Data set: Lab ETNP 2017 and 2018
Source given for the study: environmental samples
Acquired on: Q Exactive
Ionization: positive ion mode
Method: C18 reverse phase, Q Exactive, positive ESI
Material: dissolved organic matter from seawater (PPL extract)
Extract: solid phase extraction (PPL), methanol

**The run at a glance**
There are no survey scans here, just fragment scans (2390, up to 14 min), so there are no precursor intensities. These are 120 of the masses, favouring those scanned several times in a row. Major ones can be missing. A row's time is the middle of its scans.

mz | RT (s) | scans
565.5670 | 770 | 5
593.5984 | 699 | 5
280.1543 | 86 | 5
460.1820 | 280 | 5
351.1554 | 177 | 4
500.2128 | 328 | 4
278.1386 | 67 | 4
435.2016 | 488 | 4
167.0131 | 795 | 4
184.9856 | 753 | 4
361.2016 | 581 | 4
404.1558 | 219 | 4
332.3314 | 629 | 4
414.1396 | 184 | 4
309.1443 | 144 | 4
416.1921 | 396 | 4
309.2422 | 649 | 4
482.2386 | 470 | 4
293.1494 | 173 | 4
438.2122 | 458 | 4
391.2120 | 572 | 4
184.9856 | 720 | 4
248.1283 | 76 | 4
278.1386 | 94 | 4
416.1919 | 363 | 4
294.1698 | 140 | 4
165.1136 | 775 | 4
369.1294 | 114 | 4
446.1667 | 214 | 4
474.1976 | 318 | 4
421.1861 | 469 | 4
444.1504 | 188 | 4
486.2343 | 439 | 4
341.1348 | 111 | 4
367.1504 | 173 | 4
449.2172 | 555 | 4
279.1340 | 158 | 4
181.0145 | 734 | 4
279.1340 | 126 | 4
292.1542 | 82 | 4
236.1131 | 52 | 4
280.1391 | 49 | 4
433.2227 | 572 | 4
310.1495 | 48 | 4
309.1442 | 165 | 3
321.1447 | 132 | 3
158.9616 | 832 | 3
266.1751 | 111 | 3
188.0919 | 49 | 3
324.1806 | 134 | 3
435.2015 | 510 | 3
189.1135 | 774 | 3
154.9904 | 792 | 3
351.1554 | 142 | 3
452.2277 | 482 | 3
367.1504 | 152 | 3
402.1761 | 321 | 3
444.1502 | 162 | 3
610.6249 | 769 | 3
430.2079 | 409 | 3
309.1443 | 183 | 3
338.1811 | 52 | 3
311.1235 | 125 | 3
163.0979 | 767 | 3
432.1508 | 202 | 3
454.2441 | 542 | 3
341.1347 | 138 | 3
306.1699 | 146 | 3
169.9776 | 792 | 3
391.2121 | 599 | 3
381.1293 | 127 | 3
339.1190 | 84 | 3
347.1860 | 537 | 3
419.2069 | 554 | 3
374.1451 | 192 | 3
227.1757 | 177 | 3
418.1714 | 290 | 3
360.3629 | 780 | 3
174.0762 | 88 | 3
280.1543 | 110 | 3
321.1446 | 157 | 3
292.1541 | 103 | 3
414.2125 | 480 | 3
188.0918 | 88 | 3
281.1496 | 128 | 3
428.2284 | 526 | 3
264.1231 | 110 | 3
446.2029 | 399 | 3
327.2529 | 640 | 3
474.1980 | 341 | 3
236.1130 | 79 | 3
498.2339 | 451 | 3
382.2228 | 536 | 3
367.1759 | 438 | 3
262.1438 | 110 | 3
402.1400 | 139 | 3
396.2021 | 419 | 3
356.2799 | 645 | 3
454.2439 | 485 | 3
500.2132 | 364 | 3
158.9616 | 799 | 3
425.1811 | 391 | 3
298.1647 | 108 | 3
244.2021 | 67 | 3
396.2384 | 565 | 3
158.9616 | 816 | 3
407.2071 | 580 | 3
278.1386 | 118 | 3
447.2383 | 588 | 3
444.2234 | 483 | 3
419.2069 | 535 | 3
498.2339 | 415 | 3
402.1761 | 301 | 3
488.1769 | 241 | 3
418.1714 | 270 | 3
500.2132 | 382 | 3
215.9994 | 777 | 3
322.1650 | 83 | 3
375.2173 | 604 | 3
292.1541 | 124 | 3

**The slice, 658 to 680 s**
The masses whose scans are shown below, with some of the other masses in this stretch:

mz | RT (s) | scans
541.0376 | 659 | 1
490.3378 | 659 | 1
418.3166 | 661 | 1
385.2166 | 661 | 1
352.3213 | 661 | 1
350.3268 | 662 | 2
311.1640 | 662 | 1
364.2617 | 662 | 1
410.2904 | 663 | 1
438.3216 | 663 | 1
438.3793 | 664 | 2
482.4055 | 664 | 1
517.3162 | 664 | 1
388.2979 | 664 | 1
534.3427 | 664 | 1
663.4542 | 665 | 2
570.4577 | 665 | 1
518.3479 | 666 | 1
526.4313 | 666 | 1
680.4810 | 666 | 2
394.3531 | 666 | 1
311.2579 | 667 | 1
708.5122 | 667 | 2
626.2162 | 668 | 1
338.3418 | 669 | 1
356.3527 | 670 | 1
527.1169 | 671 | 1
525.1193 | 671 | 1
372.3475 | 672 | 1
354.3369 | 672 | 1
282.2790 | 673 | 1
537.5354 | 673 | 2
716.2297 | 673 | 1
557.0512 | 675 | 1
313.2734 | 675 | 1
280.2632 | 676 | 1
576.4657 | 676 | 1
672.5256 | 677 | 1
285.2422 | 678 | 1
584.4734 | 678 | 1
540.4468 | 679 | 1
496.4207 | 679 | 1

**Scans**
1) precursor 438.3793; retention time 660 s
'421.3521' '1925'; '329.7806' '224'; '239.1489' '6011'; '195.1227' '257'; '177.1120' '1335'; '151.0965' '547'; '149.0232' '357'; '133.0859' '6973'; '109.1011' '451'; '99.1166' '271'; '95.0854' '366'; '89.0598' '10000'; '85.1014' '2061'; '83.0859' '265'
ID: Likely formula C23H48O6 ([M+NH4]+, ion C23H52NO6+). Class: Organooxygen compounds.
Peak formulas, by exact mass:
- 85.1014 = C6H13+
- 109.1011 = C8H13+
- 151.0965 = C6H15O4+
- 239.1489 = C10H23O6+
- 421.3521 = C23H49O6+ (NH3 lost)

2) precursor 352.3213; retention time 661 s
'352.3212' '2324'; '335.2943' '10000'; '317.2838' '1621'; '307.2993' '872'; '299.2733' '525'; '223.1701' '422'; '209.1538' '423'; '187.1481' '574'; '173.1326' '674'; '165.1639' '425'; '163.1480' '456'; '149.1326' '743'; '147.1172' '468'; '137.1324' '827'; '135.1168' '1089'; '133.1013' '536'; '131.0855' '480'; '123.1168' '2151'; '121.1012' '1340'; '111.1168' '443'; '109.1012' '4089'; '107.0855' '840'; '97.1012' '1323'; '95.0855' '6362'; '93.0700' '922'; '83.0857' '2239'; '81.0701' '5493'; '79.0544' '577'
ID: The ion is C22H42NO2+.
Peak formulas, by exact mass:
- 79.0544 = C6H7+
- 81.0701 = C6H9+
- 83.0857 = C6H11+
- 93.0700 = C7H9+
- 95.0855 = C7H11+
- 97.1012 = C7H13+
- 107.0855 = C8H11+
- 109.1012 = C8H13+
- 111.1168 = C8H15+
- 121.1012 = C9H13+
- 123.1168 = C9H15+
- 131.0855 = C10H11+
- 133.1013 = C10H13+
- 135.1168 = C10H15+
- 137.1324 = C10H17+
- 147.1172 = C11H15+
- 149.1326 = C11H17+
- 163.1480 = C12H19+
- 165.1639 = C12H21+
- 173.1326 = C13H17+
- 187.1481 = C14H19+
- 209.1538 = C13H21O2+
- 223.1701 = C14H23O2+
- 299.2733 = C22H35+ (2 H2O + NH3 lost)
- 307.2993 = C21H39O+ (CH3NO lost)
- 317.2838 = C22H37O+ (H2O + NH3 lost)
- 335.2943 = C22H39O2+ (NH3 lost)
- 352.3212 = C22H42NO2+ (precursor)

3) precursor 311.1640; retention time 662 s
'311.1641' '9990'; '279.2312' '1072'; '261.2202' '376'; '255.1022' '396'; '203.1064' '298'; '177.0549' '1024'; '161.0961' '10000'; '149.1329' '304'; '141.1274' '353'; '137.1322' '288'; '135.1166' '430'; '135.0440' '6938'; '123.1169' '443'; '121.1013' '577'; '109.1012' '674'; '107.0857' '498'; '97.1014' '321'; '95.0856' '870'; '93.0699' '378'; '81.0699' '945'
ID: [M+H]+ of C20H22O3. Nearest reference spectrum Avobenzone, COc1ccc(C(=O)CC(=O)c2ccc(C(C)(C)C)cc2)cc1; the fit is partial, so an isomer is as likely. Class: Phenylpropanoids and polyketides > Linear 1,3-diarylpropanoids.
Peak formulas, by exact mass:
- 95.0856 = C7H11+
- 97.1014 = C7H13+
- 109.1012 = C8H13+
- 121.1013 = C9H13+
- 123.1169 = C9H15+
- 135.0440 = C8H7O2+
- 135.1166 = C10H15+
- 137.1322 = C10H17+
- 149.1329 = C11H17+
- 161.0961 = C11H13O+
- 177.0549 = C10H9O3+
- 203.1064 = C13H15O2+
- 255.1022 = C16H15O3+ (C4H8 lost)
- 311.1641 = C20H23O3+ (precursor)

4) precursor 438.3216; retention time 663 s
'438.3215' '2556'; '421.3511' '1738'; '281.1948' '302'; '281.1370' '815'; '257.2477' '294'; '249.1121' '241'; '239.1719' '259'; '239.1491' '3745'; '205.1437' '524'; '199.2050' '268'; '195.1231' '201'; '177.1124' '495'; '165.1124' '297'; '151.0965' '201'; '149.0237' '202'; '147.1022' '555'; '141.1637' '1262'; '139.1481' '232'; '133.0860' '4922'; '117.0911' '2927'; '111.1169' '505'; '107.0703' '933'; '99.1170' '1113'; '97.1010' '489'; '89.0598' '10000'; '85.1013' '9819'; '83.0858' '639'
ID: Formula candidates: C25H44NO5+, score 0.66. Under C25H44NO5+: fragment formulas: 205.1437 C10H21O4+, 147.1022 C7H15O3+, 141.1637 C10H21+, 117.0911 C6H13O2+, 111.1169 C8H15+, 107.0703 C4H11O3+, 99.1170 C7H15+, 97.1010 C7H13+, 85.1013 C6H13+, 83.0858 C6H11+. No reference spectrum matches.

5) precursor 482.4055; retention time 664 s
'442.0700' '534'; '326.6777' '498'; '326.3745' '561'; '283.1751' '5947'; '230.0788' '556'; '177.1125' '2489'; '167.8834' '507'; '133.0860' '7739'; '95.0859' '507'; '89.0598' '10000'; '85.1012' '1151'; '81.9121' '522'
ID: Likely formula C25H52O7 ([M+NH4]+, ion C25H56NO7+). Class: Organooxygen compounds.
Peak formulas, by exact mass:
- 85.1012 = C6H13+
- 95.0859 = C7H11+
- 283.1751 = C12H27O7+
Candidates for C25H52O7 [M+NH4]+, with the chance of each:
- 0.28 CCCCCCCCCCCCCOCCOCCOCCOCCOCCOCCO
- 0.06 CCCCCCCCCCCC(C)OCCOCCOCCOCCOCCOCCO (in silico)
- 0.66 none of these

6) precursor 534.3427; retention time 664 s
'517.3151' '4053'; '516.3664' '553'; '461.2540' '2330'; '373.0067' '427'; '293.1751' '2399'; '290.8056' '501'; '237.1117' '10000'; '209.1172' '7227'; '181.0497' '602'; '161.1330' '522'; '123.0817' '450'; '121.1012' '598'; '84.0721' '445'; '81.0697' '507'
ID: Likely formula C30H44O7 ([M+NH4]+, ion C30H48NO7+).
Peak formulas, by exact mass:
- 81.0697 = C6H9+
- 121.1012 = C9H13+
- 161.1330 = C12H17+
- 181.0497 = C9H9O4+
- 209.1172 = C12H17O3+
- 237.1117 = C13H17O4+
- 293.1751 = C17H25O4+
- 461.2540 = C26H37O7+ (C4H11N lost)
- 517.3151 = C30H45O7+ (NH3 lost)

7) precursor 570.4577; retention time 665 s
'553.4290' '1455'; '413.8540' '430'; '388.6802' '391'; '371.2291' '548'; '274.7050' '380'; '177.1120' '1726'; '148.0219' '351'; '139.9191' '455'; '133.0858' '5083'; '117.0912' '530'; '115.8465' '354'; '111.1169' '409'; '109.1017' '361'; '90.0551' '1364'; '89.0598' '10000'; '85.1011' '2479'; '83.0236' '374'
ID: Likely formula C29H60O9 ([M+NH4]+, ion C29H64NO9+). Class: Organooxygen compounds.
Peak formulas, by exact mass:
- 85.1011 = C6H13+
- 89.0598 = C4H9O2+
- 111.1169 = C8H15+
- 117.0912 = C6H13O2+
- 133.0858 = C6H13O3+
- 177.1120 = C8H17O4+
- 371.2291 = C16H35O9+
- 553.4290 = C29H61O9+ (NH3 lost)

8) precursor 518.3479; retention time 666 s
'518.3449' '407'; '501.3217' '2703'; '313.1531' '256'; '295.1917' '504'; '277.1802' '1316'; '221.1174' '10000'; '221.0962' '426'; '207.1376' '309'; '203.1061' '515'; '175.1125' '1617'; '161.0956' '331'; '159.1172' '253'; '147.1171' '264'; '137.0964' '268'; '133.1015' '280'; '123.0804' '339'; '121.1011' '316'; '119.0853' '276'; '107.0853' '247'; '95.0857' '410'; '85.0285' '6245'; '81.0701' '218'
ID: Likely formula C30H44O6 ([M+NH4]+, ion C30H48NO6+).
Peak formulas, by exact mass:
- 85.0285 = C4H5O2+
- 95.0857 = C7H11+
- 175.1125 = C12H15O+
- 203.1061 = C13H15O2+
- 221.0962 = C16H13O+
- 221.1174 = C13H17O3+
- 277.1802 = C17H25O3+
- 295.1917 = C17H27O4+
- 501.3217 = C30H45O6+ (NH3 lost)
- 518.3449 = C30H48NO6+ (precursor)

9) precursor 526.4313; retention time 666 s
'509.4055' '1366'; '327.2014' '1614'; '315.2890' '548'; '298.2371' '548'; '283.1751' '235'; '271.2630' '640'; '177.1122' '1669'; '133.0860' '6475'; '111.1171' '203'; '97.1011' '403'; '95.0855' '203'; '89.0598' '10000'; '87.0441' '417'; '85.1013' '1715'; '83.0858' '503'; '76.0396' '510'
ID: Likely formula C27H56O8 ([M+NH4]+, ion C27H60NO8+). Class: Organooxygen compounds.
Peak formulas, by exact mass:
- 83.0858 = C6H11+
- 85.1013 = C6H13+
- 87.0441 = C4H7O2+
- 97.1011 = C7H13+
- 271.2630 = C17H35O2+
- 327.2014 = C14H31O8+
- 509.4055 = C27H57O8+ (NH3 lost)
Candidates for C27H56O8 [M+NH4]+, with the chance of each:
- 0.19 CCCCCCCCCCCCCOCCOCCOCCOCCOCCOCCOCCO
- 0.10 CCCCCCCCCCCC(C)OCCOCCOCCOCCOCCOCCOCCO (in silico)
- 0.71 none of these

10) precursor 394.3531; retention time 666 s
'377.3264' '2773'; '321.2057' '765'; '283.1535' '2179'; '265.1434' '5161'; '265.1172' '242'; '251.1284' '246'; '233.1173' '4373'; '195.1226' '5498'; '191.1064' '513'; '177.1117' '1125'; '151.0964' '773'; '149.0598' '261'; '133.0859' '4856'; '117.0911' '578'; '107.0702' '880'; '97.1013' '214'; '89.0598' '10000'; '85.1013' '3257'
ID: Likely formula C21H44O5 ([M+NH4]+, ion C21H48NO5+). Class: Organooxygen compounds.
Peak formulas, by exact mass:
- 85.1013 = C6H13+
- 107.0702 = C4H11O3+
- 117.0911 = C6H13O2+
- 151.0964 = C6H15O4+
- 195.1226 = C8H19O5+
- 377.3264 = C21H45O5+ (NH3 lost)
Candidates for C21H44O5 [M+NH4]+, with the chance of each:
- 0.25 2-[2-[2-(2-tridecoxyethoxy)ethoxy]ethoxy]ethanol, CCCCCCCCCCCCCOCCOCCOCCOCCO
- 0.03 2-[2-[2-[2-(11-methyldodecoxy)ethoxy]ethoxy]ethoxy]ethanol, CC(C)CCCCCCCCCCOCCOCCOCCOCCO
- 0.72 none of these

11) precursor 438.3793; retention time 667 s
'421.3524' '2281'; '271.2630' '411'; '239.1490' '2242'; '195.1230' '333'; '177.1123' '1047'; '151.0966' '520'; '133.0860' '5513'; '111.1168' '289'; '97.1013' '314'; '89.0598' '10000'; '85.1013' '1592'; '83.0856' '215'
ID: Likely formula C23H48O6 ([M+NH4]+, ion C23H52NO6+). Class: Organooxygen compounds.
Peak formulas, by exact mass:
- 85.1013 = C6H13+
- 151.0966 = C6H15O4+
- 239.1490 = C10H23O6+
- 421.3524 = C23H49O6+ (NH3 lost)

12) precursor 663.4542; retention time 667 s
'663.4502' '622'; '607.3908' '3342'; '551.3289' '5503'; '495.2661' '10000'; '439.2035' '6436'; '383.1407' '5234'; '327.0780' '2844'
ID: C42H63O4P, seen as [M+H]+. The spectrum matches Tris(2,4-di-tert-butylphenyl)phosphate, CC(C)(C)c1ccc(OP(=O)(Oc2ccc(C(C)(C)C)cc2C(C)(C)C)Oc2ccc(C(C)(C)C)cc2C(C)(C)C)c(C(C)(C)C)c1 (MSI level 2). No standard was run, so an isomer is possible. (Organic phosphoric acids and derivatives).
Peak formulas, by exact mass:
- 383.1407 = C22H24O4P+
- 439.2035 = C26H32O4P+
- 495.2661 = C30H40O4P+
- 551.3289 = C34H48O4P+
- 607.3908 = C38H56O4P+ (C4H8 lost)
- 663.4502 = C42H64O4P+ (precursor)

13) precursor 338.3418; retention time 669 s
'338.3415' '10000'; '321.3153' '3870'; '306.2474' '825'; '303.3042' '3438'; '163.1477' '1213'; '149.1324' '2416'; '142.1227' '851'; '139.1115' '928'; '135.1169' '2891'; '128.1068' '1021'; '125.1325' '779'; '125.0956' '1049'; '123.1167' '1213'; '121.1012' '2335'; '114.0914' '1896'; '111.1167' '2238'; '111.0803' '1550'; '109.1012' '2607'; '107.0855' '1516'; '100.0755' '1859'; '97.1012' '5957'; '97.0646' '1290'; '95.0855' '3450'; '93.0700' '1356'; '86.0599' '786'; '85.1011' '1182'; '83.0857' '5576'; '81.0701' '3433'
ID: The ion is C22H44NO+. Class: Fatty Acyls.
Peak formulas, by exact mass:
- 81.0701 = C6H9+
- 83.0857 = C6H11+
- 85.1011 = C6H13+
- 86.0599 = C4H8NO+
- 93.0700 = C7H9+
- 95.0855 = C7H11+
- 97.0646 = C6H9O+
- 97.1012 = C7H13+
- 100.0755 = C5H10NO+
- 107.0855 = C8H11+
- 109.1012 = C8H13+
- 111.0803 = C7H11O+
- 111.1167 = C8H15+
- 114.0914 = C6H12NO+
- 121.1012 = C9H13+
- 123.1167 = C9H15+
- 125.0956 = C8H13O+
- 125.1325 = C9H17+
- 128.1068 = C7H14NO+
- 135.1169 = C10H15+
- 139.1115 = C9H15O+
- 142.1227 = C8H16NO+
- 149.1324 = C11H17+
- 163.1477 = C12H19+
- 303.3042 = C22H39+ (H2O + NH3 lost)
- 321.3153 = C22H41O+ (NH3 lost)
- 338.3415 = C22H44NO+ (precursor)

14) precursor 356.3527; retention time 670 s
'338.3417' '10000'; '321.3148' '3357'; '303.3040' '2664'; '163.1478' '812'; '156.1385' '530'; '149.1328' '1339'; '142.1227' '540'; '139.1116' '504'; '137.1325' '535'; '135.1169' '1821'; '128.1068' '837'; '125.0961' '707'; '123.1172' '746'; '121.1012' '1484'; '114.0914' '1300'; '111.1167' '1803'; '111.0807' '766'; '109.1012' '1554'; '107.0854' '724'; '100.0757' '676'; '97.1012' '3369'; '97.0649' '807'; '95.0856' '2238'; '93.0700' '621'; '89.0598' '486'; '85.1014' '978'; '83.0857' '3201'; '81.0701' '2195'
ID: The ion is C22H46NO2+. Class: Fatty Acyls.
Peak formulas, by exact mass:
- 81.0701 = C6H9+
- 83.0857 = C6H11+
- 85.1014 = C6H13+
- 93.0700 = C7H9+
- 95.0856 = C7H11+
- 97.0649 = C6H9O+
- 97.1012 = C7H13+
- 100.0757 = C5H10NO+
- 107.0854 = C8H11+
- 109.1012 = C8H13+
- 111.0807 = C7H11O+
- 111.1167 = C8H15+
- 114.0914 = C6H12NO+
- 121.1012 = C9H13+
- 123.1172 = C9H15+
- 125.0961 = C8H13O+
- 128.1068 = C7H14NO+
- 135.1169 = C10H15+
- 137.1325 = C10H17+
- 139.1116 = C9H15O+
- 142.1227 = C8H16NO+
- 149.1328 = C11H17+
- 156.1385 = C9H18NO+
- 163.1478 = C12H19+
- 303.3040 = C22H39+ (2 H2O + NH3 lost)
- 321.3148 = C22H41O+ (H2O + NH3 lost)
- 338.3417 = C22H44NO+ (H2O lost)

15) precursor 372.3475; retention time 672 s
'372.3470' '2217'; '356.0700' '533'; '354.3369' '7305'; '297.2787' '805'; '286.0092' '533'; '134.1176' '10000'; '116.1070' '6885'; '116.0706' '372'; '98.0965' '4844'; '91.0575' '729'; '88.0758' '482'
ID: Likely formula C22H45NO3 ([M+H]+, ion C22H46NO3+). Class: Fatty Acyls.
Peak formulas, by exact mass:
- 88.0758 = C4H10NO+
- 98.0965 = C6H12N+
- 116.1070 = C6H14NO+
- 134.1176 = C6H16NO2+
- 297.2787 = C19H37O2+ (C3H9NO lost)
- 354.3369 = C22H44NO2+ (H2O lost)
- 372.3470 = C22H46NO3+ (precursor)
Candidates for C22H45NO3 [M+H]+, with the chance of each:
- 0.47 N,N-bis(2-hydroxypropyl)hexadecanamide, CCCCCCCCCCCCCCCC(=O)N(CC(C)O)CC(C)O
- 0.53 none of these

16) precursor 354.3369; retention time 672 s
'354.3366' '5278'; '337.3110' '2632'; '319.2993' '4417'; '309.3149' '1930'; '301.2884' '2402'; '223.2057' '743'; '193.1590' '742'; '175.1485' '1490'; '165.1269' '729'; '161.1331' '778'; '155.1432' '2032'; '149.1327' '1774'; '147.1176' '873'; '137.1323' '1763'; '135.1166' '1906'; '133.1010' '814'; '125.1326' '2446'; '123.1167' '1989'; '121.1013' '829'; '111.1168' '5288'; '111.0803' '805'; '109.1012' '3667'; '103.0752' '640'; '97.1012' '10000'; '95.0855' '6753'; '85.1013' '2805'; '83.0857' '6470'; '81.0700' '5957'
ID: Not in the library, but it fragments like a known compound (NCCCCCCCCCCCCCCCC(=O)C1CCCCC1) offset by +15.9949 = +O. Formula C22H43NO2, [M+H]+. The formula is firmer than the structure.
Peak formulas, by exact mass:
- 81.0700 = C6H9+
- 83.0857 = C6H11+
- 85.1013 = C6H13+
- 95.0855 = C7H11+
- 97.1012 = C7H13+
- 109.1012 = C8H13+
- 111.0803 = C7H11O+
- 111.1168 = C8H15+
- 121.1013 = C9H13+
- 123.1167 = C9H15+
- 125.1326 = C9H17+
- 135.1166 = C10H15+
- 149.1327 = C11H17+
- 165.1269 = C11H17O+
- 319.2993 = C22H39O+ (H2O + NH3 lost)
- 337.3110 = C22H41O2+ (NH3 lost)
- 354.3366 = C22H44NO2+ (precursor)

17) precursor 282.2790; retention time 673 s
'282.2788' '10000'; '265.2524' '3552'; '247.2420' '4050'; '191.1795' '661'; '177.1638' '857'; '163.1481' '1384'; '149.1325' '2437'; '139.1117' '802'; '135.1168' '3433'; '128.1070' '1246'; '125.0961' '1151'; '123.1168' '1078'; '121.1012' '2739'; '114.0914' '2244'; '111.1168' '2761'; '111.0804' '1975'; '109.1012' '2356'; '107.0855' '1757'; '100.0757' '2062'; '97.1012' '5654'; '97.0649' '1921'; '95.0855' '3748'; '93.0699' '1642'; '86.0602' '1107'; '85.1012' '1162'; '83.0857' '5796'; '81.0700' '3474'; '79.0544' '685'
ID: The ion is C18H36NO+. Class: Fatty Acyls. Possibly formed in the source.
Peak formulas, by exact mass:
- 79.0544 = C6H7+
- 81.0700 = C6H9+
- 83.0857 = C6H11+
- 85.1012 = C6H13+
- 86.0602 = C4H8NO+
- 93.0699 = C7H9+
- 95.0855 = C7H11+
- 97.0649 = C6H9O+
- 97.1012 = C7H13+
- 100.0757 = C5H10NO+
- 107.0855 = C8H11+
- 109.1012 = C8H13+
- 111.0804 = C7H11O+
- 111.1168 = C8H15+
- 114.0914 = C6H12NO+
- 121.1012 = C9H13+
- 123.1168 = C9H15+
- 125.0961 = C8H13O+
- 128.1070 = C7H14NO+
- 135.1168 = C10H15+
- 139.1117 = C9H15O+
- 149.1325 = C11H17+
- 247.2420 = C18H31+ (H2O + NH3 lost)
- 265.2524 = C18H33O+ (NH3 lost)
- 282.2788 = C18H36NO+ (precursor)

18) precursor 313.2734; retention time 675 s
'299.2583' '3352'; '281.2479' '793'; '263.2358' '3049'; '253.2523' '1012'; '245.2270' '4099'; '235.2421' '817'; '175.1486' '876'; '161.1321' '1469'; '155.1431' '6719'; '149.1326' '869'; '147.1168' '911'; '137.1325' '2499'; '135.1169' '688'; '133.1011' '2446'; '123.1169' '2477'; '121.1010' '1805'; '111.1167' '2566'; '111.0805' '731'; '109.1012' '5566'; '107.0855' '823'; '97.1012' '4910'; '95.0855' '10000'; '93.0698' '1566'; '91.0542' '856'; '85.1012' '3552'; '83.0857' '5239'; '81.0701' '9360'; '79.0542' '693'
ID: The ion is C19H37O3+.
Peak formulas, by exact mass:
- 79.0542 = C6H7+
- 81.0701 = C6H9+
- 83.0857 = C6H11+
- 85.1012 = C6H13+
- 91.0542 = C7H7+
- 93.0698 = C7H9+
- 95.0855 = C7H11+
- 97.1012 = C7H13+
- 107.0855 = C8H11+
- 109.1012 = C8H13+
- 111.0805 = C7H11O+
- 111.1167 = C8H15+
- 121.1010 = C9H13+
- 123.1169 = C9H15+
- 133.1011 = C10H13+
- 135.1169 = C10H15+
- 137.1325 = C10H17+
- 147.1168 = C11H15+
- 149.1326 = C11H17+
- 155.1431 = C10H19O+
- 161.1321 = C12H17+
- 235.2421 = C17H31+ (C2H6O3 lost)
- 245.2270 = C18H29+
- 253.2523 = C17H33O+ (C2H4O2 lost)
- 263.2358 = C18H31O+
- 281.2479 = C18H33O2+ (CH4O lost)
- 299.2583 = C18H35O3+ (CH2 lost)

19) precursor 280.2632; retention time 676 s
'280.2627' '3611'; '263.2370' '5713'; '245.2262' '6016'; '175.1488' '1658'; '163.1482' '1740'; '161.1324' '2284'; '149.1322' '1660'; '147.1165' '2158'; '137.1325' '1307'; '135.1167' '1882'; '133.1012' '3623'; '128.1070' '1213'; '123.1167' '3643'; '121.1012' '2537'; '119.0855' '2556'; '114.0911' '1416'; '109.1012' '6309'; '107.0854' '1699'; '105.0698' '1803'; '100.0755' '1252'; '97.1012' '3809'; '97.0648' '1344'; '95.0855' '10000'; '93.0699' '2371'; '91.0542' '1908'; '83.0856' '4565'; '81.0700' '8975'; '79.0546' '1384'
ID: The ion is C18H34NO+. Class: Fatty Acyls.
Peak formulas, by exact mass:
- 79.0546 = C6H7+
- 81.0700 = C6H9+
- 83.0856 = C6H11+
- 91.0542 = C7H7+
- 93.0699 = C7H9+
- 95.0855 = C7H11+
- 97.0648 = C6H9O+
- 97.1012 = C7H13+
- 100.0755 = C5H10NO+
- 105.0698 = C8H9+
- 107.0854 = C8H11+
- 109.1012 = C8H13+
- 114.0911 = C6H12NO+
- 119.0855 = C9H11+
- 121.1012 = C9H13+
- 123.1167 = C9H15+
- 128.1070 = C7H14NO+
- 133.1012 = C10H13+
- 135.1167 = C10H15+
- 137.1325 = C10H17+
- 147.1165 = C11H15+
- 149.1322 = C11H17+
- 163.1482 = C12H19+
- 245.2262 = C18H29+ (H2O + NH3 lost)
- 263.2370 = C18H31O+ (NH3 lost)
- 280.2627 = C18H34NO+ (precursor)

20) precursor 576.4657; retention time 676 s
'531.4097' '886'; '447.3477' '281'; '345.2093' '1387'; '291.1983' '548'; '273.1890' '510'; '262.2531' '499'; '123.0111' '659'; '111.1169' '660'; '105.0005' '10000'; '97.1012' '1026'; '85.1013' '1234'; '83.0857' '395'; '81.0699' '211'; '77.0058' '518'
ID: Likely formula C32H62O5S ([M+NH4]+, ion C32H66NO5S+). Class: Carboxylic acids and derivatives.
Peak formulas, by exact mass:
- 77.0058 = C2H5OS+
- 85.1013 = C6H13+
- 97.1012 = C7H13+
- 105.0005 = C3H5O2S+
- 111.1169 = C8H15+
- 123.0111 = C3H7O3S+
- 262.2531 = C18H32N+
- 273.1890 = C15H29O2S+
- 291.1983 = C15H31O3S+
- 531.4097 = C30H59O5S+ (C2H7N lost)

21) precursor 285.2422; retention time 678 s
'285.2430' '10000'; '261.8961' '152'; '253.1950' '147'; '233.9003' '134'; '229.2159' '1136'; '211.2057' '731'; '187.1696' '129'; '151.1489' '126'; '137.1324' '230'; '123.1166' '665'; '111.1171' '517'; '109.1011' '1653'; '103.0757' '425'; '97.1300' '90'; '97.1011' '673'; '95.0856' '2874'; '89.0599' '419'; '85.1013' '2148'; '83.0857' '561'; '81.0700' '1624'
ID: The ion is C17H33O3+.
Peak formulas, by exact mass:
- 81.0700 = C6H9+
- 83.0857 = C6H11+
- 85.1013 = C6H13+
- 95.0856 = C7H11+
- 97.1011 = C7H13+
- 103.0757 = C5H11O2+
- 109.1011 = C8H13+
- 111.1171 = C8H15+
- 123.1166 = C9H15+
- 137.1324 = C10H17+
- 151.1489 = C11H19+
- 187.1696 = C11H23O2+ (C6H10O lost)
- 211.2057 = C14H27O+ (C3H6O2 lost)
- 229.2159 = C14H29O2+ (C3H4O lost)
- 285.2430 = C17H33O3+ (precursor)

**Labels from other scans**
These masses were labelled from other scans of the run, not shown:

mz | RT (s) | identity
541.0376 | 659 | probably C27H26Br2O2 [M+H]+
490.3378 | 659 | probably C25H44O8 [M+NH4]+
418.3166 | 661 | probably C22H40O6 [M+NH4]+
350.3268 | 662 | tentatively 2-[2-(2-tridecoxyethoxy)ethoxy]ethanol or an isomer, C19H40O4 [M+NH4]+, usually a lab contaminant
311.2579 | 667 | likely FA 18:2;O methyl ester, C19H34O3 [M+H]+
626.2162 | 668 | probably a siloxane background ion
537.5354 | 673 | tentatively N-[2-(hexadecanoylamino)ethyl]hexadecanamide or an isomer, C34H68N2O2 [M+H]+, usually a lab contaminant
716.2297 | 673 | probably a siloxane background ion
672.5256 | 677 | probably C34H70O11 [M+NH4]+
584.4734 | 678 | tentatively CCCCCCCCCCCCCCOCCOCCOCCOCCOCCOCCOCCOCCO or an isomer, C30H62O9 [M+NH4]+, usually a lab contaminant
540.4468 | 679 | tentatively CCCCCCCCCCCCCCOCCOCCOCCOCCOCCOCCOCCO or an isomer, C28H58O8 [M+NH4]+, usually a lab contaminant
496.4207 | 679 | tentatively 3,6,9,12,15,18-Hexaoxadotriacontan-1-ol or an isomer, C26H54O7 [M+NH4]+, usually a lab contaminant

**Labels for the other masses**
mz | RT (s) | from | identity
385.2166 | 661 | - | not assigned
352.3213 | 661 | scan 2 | C22H42NO2+
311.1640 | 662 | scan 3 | tentatively Avobenzone or an isomer, C20H22O3 [M+H]+
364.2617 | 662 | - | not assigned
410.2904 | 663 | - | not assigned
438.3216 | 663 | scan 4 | not assigned
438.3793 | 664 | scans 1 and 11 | probably C23H48O6 [M+NH4]+, in a PEG-type series, so probably a contaminant
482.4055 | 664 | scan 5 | probably C25H52O7 [M+NH4]+, in a PEG-type series, so probably a contaminant
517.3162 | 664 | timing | probably [M+H]+ of the molecule that gives 534.3427 (C30H44O7)
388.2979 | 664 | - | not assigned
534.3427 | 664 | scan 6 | probably C30H44O7 [M+NH4]+
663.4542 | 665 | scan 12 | putatively Tris(2,4-di-tert-butylphenyl)phosphate, C42H63O4P [M+H]+, usually a lab contaminant
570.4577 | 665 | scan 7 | probably C29H60O9 [M+NH4]+, in a PEG-type series, so probably a contaminant
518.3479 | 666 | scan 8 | probably C30H44O6 [M+NH4]+
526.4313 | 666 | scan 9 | probably C27H56O8 [M+NH4]+, in a PEG-type series, so probably a contaminant
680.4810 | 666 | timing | probably [M+NH4]+ of the molecule that gives 663.4542 (putatively Tris(2,4-di-tert-butylphenyl)phosphate), usually a lab contaminant
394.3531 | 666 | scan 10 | probably C21H44O5 [M+NH4]+, in a PEG-type series, so probably a contaminant
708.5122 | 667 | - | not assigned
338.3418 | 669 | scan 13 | C22H44NO+
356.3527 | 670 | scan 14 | C22H46NO2+
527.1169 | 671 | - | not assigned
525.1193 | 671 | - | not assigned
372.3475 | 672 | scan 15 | probably C22H45NO3 [M+H]+
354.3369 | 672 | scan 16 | probably C22H43NO2 [M+H]+
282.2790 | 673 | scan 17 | C18H36NO+
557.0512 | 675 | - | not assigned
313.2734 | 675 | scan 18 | C19H37O3+
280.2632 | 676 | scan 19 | C18H34NO+
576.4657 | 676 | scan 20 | probably C32H62O5S [M+NH4]+
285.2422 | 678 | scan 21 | C17H33O3+

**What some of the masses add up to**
- At 664 s, 2 masses probably come from one molecule, C30H44O7: 534.3427 [M+NH4]+ and 517.3162 [M+H]+.
- At 665 s, 2 masses probably come from one molecule, putatively Tris(2,4-di-tert-butylphenyl)phosphate (C42H63O4P), usually a lab contaminant: 663.4542 [M+H]+ and 680.4810 [M+NH4]+.